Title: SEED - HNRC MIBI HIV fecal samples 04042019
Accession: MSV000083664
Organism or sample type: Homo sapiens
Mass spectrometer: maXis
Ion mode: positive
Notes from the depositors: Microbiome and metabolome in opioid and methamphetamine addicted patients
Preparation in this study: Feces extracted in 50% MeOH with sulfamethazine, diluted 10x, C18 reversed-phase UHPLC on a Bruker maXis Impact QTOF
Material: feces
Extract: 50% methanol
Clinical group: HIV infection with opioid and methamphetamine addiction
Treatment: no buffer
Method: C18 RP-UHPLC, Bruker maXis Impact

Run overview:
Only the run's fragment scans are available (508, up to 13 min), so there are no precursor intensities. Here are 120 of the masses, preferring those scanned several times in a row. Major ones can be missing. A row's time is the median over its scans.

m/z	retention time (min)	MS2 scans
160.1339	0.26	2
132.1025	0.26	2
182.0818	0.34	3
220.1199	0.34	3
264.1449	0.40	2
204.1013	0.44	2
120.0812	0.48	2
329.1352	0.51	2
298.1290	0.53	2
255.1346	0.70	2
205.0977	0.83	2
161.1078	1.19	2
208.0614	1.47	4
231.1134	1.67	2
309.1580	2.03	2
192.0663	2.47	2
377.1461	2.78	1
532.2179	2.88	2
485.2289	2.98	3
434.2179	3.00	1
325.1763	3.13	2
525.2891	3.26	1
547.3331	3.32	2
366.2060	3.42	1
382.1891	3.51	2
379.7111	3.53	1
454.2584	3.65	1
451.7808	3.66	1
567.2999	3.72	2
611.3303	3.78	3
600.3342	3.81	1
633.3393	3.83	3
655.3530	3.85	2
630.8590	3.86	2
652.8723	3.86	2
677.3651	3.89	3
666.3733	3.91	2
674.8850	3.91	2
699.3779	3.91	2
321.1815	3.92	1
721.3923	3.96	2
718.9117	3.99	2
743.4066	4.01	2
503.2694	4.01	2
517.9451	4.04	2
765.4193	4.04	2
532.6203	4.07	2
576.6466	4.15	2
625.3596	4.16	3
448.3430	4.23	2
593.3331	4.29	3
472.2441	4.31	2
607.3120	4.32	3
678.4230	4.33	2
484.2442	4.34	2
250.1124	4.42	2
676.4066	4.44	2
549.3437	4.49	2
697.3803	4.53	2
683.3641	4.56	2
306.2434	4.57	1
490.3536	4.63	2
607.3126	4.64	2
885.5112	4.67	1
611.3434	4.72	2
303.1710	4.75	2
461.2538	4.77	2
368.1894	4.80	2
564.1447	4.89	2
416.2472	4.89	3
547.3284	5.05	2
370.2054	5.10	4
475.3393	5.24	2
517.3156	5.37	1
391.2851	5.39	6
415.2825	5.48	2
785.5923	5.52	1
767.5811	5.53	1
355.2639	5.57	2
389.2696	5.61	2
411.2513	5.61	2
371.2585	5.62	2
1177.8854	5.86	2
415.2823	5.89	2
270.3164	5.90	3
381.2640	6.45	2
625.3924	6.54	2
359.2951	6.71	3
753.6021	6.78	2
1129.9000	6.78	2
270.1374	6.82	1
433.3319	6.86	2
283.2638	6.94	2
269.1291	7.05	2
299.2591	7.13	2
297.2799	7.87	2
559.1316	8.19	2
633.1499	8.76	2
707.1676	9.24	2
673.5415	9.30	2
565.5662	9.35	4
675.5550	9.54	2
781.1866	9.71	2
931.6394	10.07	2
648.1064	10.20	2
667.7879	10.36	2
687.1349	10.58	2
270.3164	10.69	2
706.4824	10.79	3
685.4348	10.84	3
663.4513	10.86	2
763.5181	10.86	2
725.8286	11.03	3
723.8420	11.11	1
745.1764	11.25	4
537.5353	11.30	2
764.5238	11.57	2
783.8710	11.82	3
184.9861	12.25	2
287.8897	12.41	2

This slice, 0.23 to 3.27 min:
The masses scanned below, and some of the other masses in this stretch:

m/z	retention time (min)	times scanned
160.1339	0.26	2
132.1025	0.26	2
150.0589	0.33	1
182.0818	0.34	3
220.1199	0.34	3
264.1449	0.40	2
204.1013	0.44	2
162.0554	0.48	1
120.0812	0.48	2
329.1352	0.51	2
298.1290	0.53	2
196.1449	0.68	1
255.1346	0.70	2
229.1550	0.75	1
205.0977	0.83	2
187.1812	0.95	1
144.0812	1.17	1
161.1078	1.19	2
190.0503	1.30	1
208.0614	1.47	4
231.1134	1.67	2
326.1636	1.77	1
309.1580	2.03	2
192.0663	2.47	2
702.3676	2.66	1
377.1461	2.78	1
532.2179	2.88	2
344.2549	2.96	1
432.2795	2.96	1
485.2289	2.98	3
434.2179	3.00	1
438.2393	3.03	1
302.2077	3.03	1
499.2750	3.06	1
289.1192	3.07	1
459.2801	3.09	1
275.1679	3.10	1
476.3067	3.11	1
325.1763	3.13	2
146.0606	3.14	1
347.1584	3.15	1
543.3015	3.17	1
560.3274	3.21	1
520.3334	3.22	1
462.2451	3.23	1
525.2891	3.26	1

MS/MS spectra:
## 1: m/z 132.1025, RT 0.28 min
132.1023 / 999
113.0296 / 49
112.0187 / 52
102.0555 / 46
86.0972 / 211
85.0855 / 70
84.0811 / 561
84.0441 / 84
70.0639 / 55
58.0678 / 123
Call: C6H14NO2+; most likely C6H13NO2 as [M+H]+. No structure assigned.
Peak formulas, by exact mass: 132.1023 precursor; 102.0555 C4H8NO2+ (C2H6 lost); 86.0972 C5H12N+ (CH2O2 lost); 84.0811 C5H10N+ (CH4O2 lost); 84.0441 C4H6NO+
Ranked candidates for C6H13NO2 [M+H]+: 4-(2-Hydroxyethyl)morpholine, OCCN1CCOCC1 (11%); not listed (89%)

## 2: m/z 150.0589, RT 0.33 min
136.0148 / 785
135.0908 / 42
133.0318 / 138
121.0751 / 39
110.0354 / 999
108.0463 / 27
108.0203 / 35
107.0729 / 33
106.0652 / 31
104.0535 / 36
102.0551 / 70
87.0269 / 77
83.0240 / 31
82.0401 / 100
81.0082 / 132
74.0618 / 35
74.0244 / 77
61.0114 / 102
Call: Best ion formula, uncertain: C5H12NO2S+. Much of the strong signal is not assigned to this ion.

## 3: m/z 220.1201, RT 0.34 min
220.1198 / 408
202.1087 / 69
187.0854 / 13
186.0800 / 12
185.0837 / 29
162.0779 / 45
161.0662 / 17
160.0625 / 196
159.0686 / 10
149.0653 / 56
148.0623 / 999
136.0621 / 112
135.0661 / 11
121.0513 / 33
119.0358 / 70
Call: The ion is C10H14N5O+.
Peak formulas, by exact mass: 220.1198 precursor; 202.1087 C10H12N5+ (H2O lost); 162.0779 C7H8N5+ (C3H6O lost); 160.0625 C7H6N5+ (C3H8O lost); 148.0623 C6H6N5+ (C4H8O lost); 136.0621 C5H6N5+ (C5H8O lost); 119.0358 C5H3N4+

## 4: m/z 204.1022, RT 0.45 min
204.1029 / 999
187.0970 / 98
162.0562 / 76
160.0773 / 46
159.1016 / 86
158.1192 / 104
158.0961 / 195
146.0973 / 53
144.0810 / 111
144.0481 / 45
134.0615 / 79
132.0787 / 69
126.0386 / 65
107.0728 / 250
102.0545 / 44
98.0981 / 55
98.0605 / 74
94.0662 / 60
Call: C12H14NO2+; most likely C12H13NO2 as [M+H]+. No structure assigned.

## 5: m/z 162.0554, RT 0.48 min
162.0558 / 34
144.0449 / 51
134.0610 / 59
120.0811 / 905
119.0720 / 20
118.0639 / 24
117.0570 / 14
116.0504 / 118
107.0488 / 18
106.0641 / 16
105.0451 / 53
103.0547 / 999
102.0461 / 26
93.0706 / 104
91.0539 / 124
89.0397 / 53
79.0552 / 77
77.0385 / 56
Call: C9H8NO2+; most likely C9H7NO2 as [M+H]+. No structure assigned.
Peak formulas, by exact mass: 162.0558 precursor; 144.0449 C9H6NO+ (H2O lost); 134.0610 C8H8NO+ (CO lost); 116.0504 C8H6N+ (CH2O2 lost); 103.0547 C8H7+ (CHNO2 lost); 91.0539 C7H7+ (C2HNO2 lost); 89.0397 C7H5+ (C2H3NO2 lost); 79.0552 C6H7+ (C3HNO2 lost); 77.0385 C6H5+ (C3H3NO2 lost)
Ranked candidates for C9H7NO2 [M+H]+: 2,8-Quinolinediol, O=c1ccc2cccc(O)c2[nH]1 (7%); Jineol, Oc1cnc2c(O)cccc2c1 (7%); not listed (86%)

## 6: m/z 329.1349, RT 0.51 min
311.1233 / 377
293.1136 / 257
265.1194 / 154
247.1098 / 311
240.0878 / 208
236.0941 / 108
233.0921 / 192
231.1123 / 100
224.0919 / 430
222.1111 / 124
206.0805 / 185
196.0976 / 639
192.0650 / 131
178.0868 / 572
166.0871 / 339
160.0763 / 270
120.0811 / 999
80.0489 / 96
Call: Best ion formula, uncertain: C14H21N2O7+.
Peak formulas, by exact mass: 293.1136 C14H17N2O5+ (2 H2O lost); 265.1194 C13H17N2O4+ (CH2O2 + H2O lost); 240.0878 C11H14NO5+ (C3H7NO2 lost); 233.0921 C12H13N2O3+; 224.0919 C11H14NO4+; 196.0976 C10H14NO3+; 178.0868 C10H12NO2+; 166.0871 C9H12NO2+; 160.0763 C10H10NO+; 120.0811 C8H10N+; 80.0489 C5H6N+

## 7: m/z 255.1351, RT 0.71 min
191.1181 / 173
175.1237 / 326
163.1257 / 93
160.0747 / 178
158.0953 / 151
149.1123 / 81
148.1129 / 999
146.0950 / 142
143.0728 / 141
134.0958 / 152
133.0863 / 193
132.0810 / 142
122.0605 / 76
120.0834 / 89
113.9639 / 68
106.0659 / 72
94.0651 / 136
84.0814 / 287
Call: C12H19N2O4+; most likely C12H18N2O4 as [M+H]+. No structure assigned.
Peak formulas, by exact mass: 191.1181 C11H15N2O+ (CH2O2 + H2O lost); 175.1237 C11H15N2+ (CH4O4 lost); 148.1129 C10H14N+; 143.0728 C10H9N+•; 133.0863 C6H13O3+; 132.0810 C9H10N+; 122.0605 C7H8NO+; 106.0659 C7H8N+; 94.0651 C6H8N+; 84.0814 C5H10N+

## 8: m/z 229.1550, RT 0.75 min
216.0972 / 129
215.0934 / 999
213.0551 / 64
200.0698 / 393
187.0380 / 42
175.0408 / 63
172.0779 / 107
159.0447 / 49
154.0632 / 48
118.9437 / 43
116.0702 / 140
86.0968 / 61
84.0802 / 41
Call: The ion is C11H21N2O3+. This scan alone may not settle the call. Much of the strong signal is not assigned to this ion.

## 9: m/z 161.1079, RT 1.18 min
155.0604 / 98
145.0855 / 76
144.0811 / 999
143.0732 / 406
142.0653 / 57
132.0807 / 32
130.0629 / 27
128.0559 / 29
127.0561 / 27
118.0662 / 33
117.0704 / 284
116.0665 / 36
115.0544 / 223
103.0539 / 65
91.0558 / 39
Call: Likely Tryptamine, NCCc1c[nH]c2ccccc12 (C10H12N2, [M+H]+).
Peak formulas, by exact mass: 144.0811 C10H10N+ (NH3 lost); 143.0732 C10H9N+•; 117.0704 C9H9+ (CH4N2 lost); 115.0544 C9H7+ (CH6N2 lost); 103.0539 C8H7+ (C2H6N2 lost)
Ranked candidates for C10H12N2 [M+H]+: Tryptamine, NCCc1c[nH]c2ccccc12 (83%); not listed (17%)

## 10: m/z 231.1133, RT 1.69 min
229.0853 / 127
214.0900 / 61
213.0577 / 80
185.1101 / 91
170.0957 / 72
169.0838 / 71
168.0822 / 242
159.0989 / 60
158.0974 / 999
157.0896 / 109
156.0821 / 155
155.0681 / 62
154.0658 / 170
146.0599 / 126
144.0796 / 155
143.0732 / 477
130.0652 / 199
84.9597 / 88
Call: Likely Tetrahydroharman-3-carboxylic acid, CC1NC(C(=O)O)Cc2c1[nH]c1ccccc21 (C13H14N2O2, [M+H]+). This scan alone may not settle the call.
Peak formulas, by exact mass: 168.0822 C12H10N+ (CH5NO2 lost); 158.0974 C11H12N+ (C2H3NO2 lost); 157.0896 C11H11N+•; 156.0821 C11H10N+ (C2H5NO2 lost); 154.0658 C11H8N+ (C2H7NO2 lost); 146.0599 C9H8NO+ (C4H7NO lost); 143.0732 C10H9N+•; 130.0652 C9H8N+ indolylmethyl (quinolinium)
Ranked candidates for C13H14N2O2 [M+H]+: Tetrahydroharman-3-carboxylic acid, CC1NC(C(=O)O)Cc2c1[nH]c1ccccc21 (80%); not listed (20%)

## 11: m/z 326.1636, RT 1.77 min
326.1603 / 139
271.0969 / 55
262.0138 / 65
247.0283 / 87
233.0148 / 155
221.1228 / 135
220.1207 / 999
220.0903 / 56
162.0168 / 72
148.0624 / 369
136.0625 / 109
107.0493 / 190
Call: Small ions: 148.0624 C6H6N5+, 107.0493 C7H7O+.

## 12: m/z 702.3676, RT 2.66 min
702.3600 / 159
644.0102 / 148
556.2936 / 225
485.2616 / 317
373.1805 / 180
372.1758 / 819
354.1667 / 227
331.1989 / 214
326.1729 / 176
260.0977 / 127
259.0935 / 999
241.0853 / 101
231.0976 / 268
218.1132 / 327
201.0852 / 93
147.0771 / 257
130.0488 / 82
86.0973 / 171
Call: Best ion formula, uncertain: C30H52N7O12+.
Peak formulas, by exact mass: 556.2936 C20H42N7O11+; 354.1667 C16H24N3O6+; 331.1989 C14H27N4O5+; 241.0853 C13H11N3O2+•; 231.0976 C9H15N2O5+; 147.0771 C5H11N2O3+; 86.0973 C5H12N+
Ranked candidates for C30H51N7O12 [M+H]+: CCC(C)C(N)C(=O)NC(C(=O)NC(C)C(=O)NC(CCC(=O)O)C(=O)NC(CCC(=O)O)C(=O)NC(CCC(N)=O)C(=O)O)C(C)CC (23%); CCC(C)C(N)C(=O)NC(CCC(=O)O)C(=O)NC(CCC(=O)O)C(=O)NC(CC(C)C)C(=O)NC(CCC(N)=O)C(=O)NC(C)C(=O)O (in silico) (4%); not listed (73%)

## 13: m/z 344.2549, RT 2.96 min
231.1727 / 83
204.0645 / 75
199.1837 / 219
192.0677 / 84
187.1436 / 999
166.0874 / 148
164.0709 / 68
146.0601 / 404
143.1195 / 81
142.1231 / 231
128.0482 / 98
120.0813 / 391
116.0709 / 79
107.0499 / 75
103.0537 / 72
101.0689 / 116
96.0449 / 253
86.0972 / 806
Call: Best ion formula, uncertain: C17H34N3O4+. This scan alone may not settle the call.
Peak formulas, by exact mass: 166.0874 C9H12NO2+; 164.0709 C9H10NO2+; 146.0601 C9H8NO+; 142.1231 C8H16NO+; 120.0813 C8H10N+; 116.0709 C5H10NO2+; 107.0499 C7H7O+; 103.0537 C8H7+; 96.0449 C5H6NO+; 86.0972 C5H12N+
Ranked candidates for C17H33N3O4 [M+H]+: Leu-Val-Ile, CCC(C)C(NC(=O)C(NC(=O)C(N)CC(C)C)C(C)C)C(=O)O (10%); Val-Ile-Leu, CCC(C)C(NC(=O)C(N)C(C)C)C(=O)NC(CC(C)C)C(=O)O (5%); Val-Ile-Ile, CCC(C)C(NC(=O)C(NC(=O)C(N)C(C)C)C(C)CC)C(=O)O (4%); CCCC(N)C(=O)NC(C(=O)NC(C(=O)O)C(C)CC)C(C)CC (in silico) (3%); not listed (78%)

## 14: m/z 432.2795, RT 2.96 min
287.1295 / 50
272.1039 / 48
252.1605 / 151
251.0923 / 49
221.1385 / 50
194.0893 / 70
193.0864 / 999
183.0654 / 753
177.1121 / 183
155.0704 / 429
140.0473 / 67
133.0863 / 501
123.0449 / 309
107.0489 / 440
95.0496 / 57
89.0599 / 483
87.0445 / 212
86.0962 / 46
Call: Likely Nonaethylene glycol, OCCOCCOCCOCCOCCOCCOCCOCCOCCO (C18H38O10, [M+NH4]+).
Peak formulas, by exact mass: 221.1385 C10H21O5+; 193.0864 C11H13O3+; 183.0654 C9H11O4+; 177.1121 C8H17O4+; 155.0704 C8H11O3+; 133.0863 C6H13O3+; 123.0449 C7H7O2+; 107.0489 C7H7O+; 95.0496 C6H7O+; 89.0599 C4H9O2+; 87.0445 C4H7O2+
Ranked candidates for C18H38O10 [M+NH4]+: Nonaethylene glycol, OCCOCCOCCOCCOCCOCCOCCOCCOCCO (89%); not listed (11%)

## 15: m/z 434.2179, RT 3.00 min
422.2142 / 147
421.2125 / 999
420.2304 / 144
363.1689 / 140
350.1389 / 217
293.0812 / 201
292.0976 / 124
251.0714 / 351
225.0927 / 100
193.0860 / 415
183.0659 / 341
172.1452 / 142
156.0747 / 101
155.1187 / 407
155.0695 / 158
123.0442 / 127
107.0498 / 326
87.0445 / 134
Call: Small ions: 155.1187 C8H15N2O+, 107.0498 C7H7O+, 87.0445 C4H7O2+.

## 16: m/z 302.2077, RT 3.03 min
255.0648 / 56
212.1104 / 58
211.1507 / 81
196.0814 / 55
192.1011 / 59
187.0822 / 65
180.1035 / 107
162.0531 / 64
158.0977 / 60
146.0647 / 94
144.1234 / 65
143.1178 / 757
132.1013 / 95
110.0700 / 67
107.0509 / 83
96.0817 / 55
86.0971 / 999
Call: C14H28N3O4+; most likely C14H27N3O4 as [M+H]+. No structure assigned. This scan alone may not settle the call.
Peak formulas, by exact mass: 158.0977 C11H12N+; 143.1178 C7H15N2O+; 96.0817 C6H10N+; 86.0971 C5H12N+

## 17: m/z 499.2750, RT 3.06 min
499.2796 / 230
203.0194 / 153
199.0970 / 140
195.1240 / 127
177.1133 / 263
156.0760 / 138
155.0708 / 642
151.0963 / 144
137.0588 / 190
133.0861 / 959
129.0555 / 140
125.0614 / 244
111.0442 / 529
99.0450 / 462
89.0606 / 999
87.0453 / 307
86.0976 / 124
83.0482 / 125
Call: Small ions: 155.0708 C8H11O3+, 129.0555 C6H9O3+, 111.0442 C6H7O2+, 99.0450 C5H7O2+, 89.0606 C4H9O2+.

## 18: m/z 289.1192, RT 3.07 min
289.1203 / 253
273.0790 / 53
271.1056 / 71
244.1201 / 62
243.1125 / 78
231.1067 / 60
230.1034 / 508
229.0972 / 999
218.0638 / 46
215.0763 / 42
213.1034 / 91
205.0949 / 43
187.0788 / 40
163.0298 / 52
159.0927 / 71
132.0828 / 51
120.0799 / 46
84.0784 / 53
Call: Best ion formula, uncertain: C15H17N2O4+. This spectrum alone may not be enough to confirm it.
Peak formulas, by exact mass: 289.1203 precursor; 243.1125 C14H15N2O2+ (CH2O2 lost); 229.0972 C13H13N2O2+ (C2H4O2 lost); 213.1034 C13H13N2O+ (C2H4O3 lost); 159.0927 C10H11N2+
Ranked candidates for C15H16N2O4 [M+H]+: Apaziquone, Cn1c(C=CCO)c(CO)c2c1C(=O)C=C(N1CC1)C2=O (17%); not listed (83%)

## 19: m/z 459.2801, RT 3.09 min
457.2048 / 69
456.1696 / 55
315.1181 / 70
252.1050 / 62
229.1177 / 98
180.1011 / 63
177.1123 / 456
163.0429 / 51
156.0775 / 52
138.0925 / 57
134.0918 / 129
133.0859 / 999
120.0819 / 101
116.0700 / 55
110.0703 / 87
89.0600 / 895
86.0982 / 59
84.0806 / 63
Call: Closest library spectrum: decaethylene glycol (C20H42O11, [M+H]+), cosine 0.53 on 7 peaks; too weak to name it. Small ions: 138.0925 C8H12NO+, 120.0819 C8H10N+, 89.0600 C4H9O2+, 84.0806 C5H10N+.

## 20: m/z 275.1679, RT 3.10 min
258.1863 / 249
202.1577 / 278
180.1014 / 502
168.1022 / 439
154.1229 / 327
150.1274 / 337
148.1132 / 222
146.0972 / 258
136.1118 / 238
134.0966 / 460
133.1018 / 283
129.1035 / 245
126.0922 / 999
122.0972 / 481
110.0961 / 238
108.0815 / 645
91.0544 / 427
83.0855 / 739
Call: Small ions: 83.0855 C6H11+.

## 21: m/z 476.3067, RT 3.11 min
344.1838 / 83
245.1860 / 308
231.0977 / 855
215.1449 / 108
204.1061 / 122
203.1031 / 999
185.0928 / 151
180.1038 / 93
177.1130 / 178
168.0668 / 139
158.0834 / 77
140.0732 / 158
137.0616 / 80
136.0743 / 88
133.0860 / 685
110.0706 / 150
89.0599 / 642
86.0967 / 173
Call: Best ion formula, uncertain: C20H46NO11+. This scan alone may not settle the call. Much of the strong signal is not assigned to this ion.

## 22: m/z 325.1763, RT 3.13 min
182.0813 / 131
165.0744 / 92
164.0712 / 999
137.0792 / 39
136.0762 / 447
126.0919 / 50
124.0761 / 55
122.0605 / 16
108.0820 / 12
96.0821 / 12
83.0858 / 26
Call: Best ion formula, uncertain: C16H25N2O5+. This spectrum alone may not be enough to confirm it.
Peak formulas, by exact mass: 182.0813 C9H12NO3+; 164.0712 C9H10NO2+; 136.0762 C8H10NO+; 126.0919 C7H12NO+; 124.0761 C7H10NO+

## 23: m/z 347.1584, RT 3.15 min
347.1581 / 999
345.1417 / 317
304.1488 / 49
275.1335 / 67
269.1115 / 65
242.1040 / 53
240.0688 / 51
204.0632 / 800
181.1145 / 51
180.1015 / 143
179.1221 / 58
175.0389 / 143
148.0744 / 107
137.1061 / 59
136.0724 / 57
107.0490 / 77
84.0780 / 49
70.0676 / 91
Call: Best ion formula, uncertain: C16H24N2NaO5+. Another ion of the same compound would help confirm this.
Peak formulas, by exact mass: 347.1581 precursor; 269.1115 C10H18N2NaO5+ (C6H6 lost); 242.1040 C11H16NO5+; 204.0632 C9H11NNaO3+; 175.0389 C10H7O3+; 148.0744 C7H11NNaO+; 137.1061 C6H14N2Na+; 107.0490 C7H7O+

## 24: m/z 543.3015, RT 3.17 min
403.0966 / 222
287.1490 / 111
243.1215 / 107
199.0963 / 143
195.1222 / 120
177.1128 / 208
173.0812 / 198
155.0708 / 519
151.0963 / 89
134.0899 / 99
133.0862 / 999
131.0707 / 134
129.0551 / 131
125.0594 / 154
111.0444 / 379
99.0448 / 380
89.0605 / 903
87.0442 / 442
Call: C24H47O13+; most likely C24H46O13 as [M+H]+. No structure assigned.
Peak formulas, by exact mass: 287.1490 C14H23O6+; 199.0963 C10H15O4+; 177.1128 C8H17O4+; 173.0812 C8H13O4+; 155.0708 C8H11O3+; 151.0963 C6H15O4+; 133.0862 C6H13O3+; 131.0707 C6H11O3+; 129.0551 C6H9O3+; 125.0594 C7H9O2+; 111.0444 C6H7O2+; 99.0448 C5H7O2+; 89.0605 C4H9O2+; 87.0442 C4H7O2+
Ranked candidates for C24H46O13 [M+H]+: OCCOCCOCCOCCOCCOC1COC2C(OCCOCCOCCOCCO)COC12 (in silico) (9%); O=C(O)CCCCC(=O)OCCOCCOCCOCCOCCOCCOCCOCCOCCO (4%); not listed (87%)

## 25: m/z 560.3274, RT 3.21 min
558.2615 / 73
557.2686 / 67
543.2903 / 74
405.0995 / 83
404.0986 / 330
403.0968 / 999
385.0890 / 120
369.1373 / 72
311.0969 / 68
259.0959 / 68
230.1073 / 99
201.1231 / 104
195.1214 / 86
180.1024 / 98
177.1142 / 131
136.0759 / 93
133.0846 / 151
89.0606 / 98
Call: Elutes with scan 24, and together they fit one molecule, C24H46O13, as [M+H]+ there and [M+NH4]+ here. The ion is then C24H50NO13+.

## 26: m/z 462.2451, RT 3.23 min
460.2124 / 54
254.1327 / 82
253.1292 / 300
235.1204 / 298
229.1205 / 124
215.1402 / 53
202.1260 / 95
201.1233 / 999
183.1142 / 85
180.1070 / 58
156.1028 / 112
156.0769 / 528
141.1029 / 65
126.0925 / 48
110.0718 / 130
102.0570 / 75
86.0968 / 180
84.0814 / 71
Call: Small ions: 156.1028 C8H14NO2+, 156.0769 C6H10N3O2+, 141.1029 C7H13N2O+, 110.0718 C5H8N3+, 86.0968 C5H12N+, 84.0814 C5H10N+.

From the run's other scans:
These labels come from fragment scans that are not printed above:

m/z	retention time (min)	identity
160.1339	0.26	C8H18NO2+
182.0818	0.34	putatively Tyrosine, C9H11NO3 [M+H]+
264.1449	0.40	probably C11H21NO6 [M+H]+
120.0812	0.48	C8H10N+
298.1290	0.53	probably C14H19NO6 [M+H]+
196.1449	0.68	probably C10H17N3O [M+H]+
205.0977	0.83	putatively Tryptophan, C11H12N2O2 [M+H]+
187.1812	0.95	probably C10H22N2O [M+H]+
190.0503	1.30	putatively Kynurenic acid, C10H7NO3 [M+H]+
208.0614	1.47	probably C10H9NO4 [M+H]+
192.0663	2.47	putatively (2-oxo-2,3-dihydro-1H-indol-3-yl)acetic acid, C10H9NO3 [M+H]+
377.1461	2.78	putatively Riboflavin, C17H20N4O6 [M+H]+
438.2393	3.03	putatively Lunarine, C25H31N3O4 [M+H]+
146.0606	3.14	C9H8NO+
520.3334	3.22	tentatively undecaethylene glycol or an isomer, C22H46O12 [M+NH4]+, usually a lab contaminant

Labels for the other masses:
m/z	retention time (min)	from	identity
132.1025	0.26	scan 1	probably C6H13NO2 [M+H]+
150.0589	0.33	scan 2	tentatively C5H12NO2S+ (the spectrum may be mixed)
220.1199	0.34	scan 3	C10H14N5O+
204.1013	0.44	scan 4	probably C12H13NO2 [M+H]+
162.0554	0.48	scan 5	probably C9H7NO2 [M+H]+
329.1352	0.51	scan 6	tentatively C14H21N2O7+
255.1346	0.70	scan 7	probably C12H18N2O4 [M+H]+
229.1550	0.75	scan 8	probably C11H21N2O3+ (the spectrum may be mixed)
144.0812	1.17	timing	probably [M+H-NH3]+ of the molecule that gives 161.1078 (likely Tryptamine)
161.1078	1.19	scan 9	likely Tryptamine, C10H12N2 [M+H]+
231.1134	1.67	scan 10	likely Tetrahydroharman-3-carboxylic acid, C13H14N2O2 [M+H]+
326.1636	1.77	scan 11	unknown
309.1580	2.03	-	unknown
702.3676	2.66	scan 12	tentatively C30H52N7O12+
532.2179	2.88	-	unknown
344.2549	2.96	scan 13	tentatively C17H34N3O4+
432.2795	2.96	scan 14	likely Nonaethylene glycol, C18H38O10 [M+NH4]+, usually a lab contaminant
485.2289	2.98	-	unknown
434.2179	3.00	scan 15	unknown
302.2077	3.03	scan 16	probably C14H27N3O4 [M+H]+
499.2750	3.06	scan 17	unknown
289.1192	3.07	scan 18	tentatively C15H17N2O4+
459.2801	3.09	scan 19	unknown
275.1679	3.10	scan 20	unknown
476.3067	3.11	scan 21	tentatively C20H46NO11+ (the spectrum may be mixed)
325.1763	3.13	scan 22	tentatively C16H25N2O5+
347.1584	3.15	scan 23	tentatively C16H24N2NaO5+
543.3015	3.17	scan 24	probably C24H46O13 [M+H]+
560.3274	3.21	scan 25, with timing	probably [M+NH4]+ of the molecule that gives 543.3015 (C24H46O13)
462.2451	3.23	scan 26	unknown
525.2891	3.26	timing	probably [M+Na]+ of the molecule that gives 520.3334 (tentatively undecaethylene glycol or an isomer), usually a lab contaminant

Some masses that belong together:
- At 1.19 min, 2 masses probably come from one molecule, likely Tryptamine (C10H12N2): 161.1078 [M+H]+ and 144.0812 [M+H-NH3]+.
- At 3.17 min, 2 masses probably come from one molecule, C24H46O13: 543.3015 [M+H]+ and 560.3274 [M+NH4]+.
- At 3.22 min, 2 masses probably come from one molecule, tentatively undecaethylene glycol or an isomer (C22H46O12), usually a lab contaminant: 520.3334 [M+NH4]+ and 525.2891 [M+Na]+.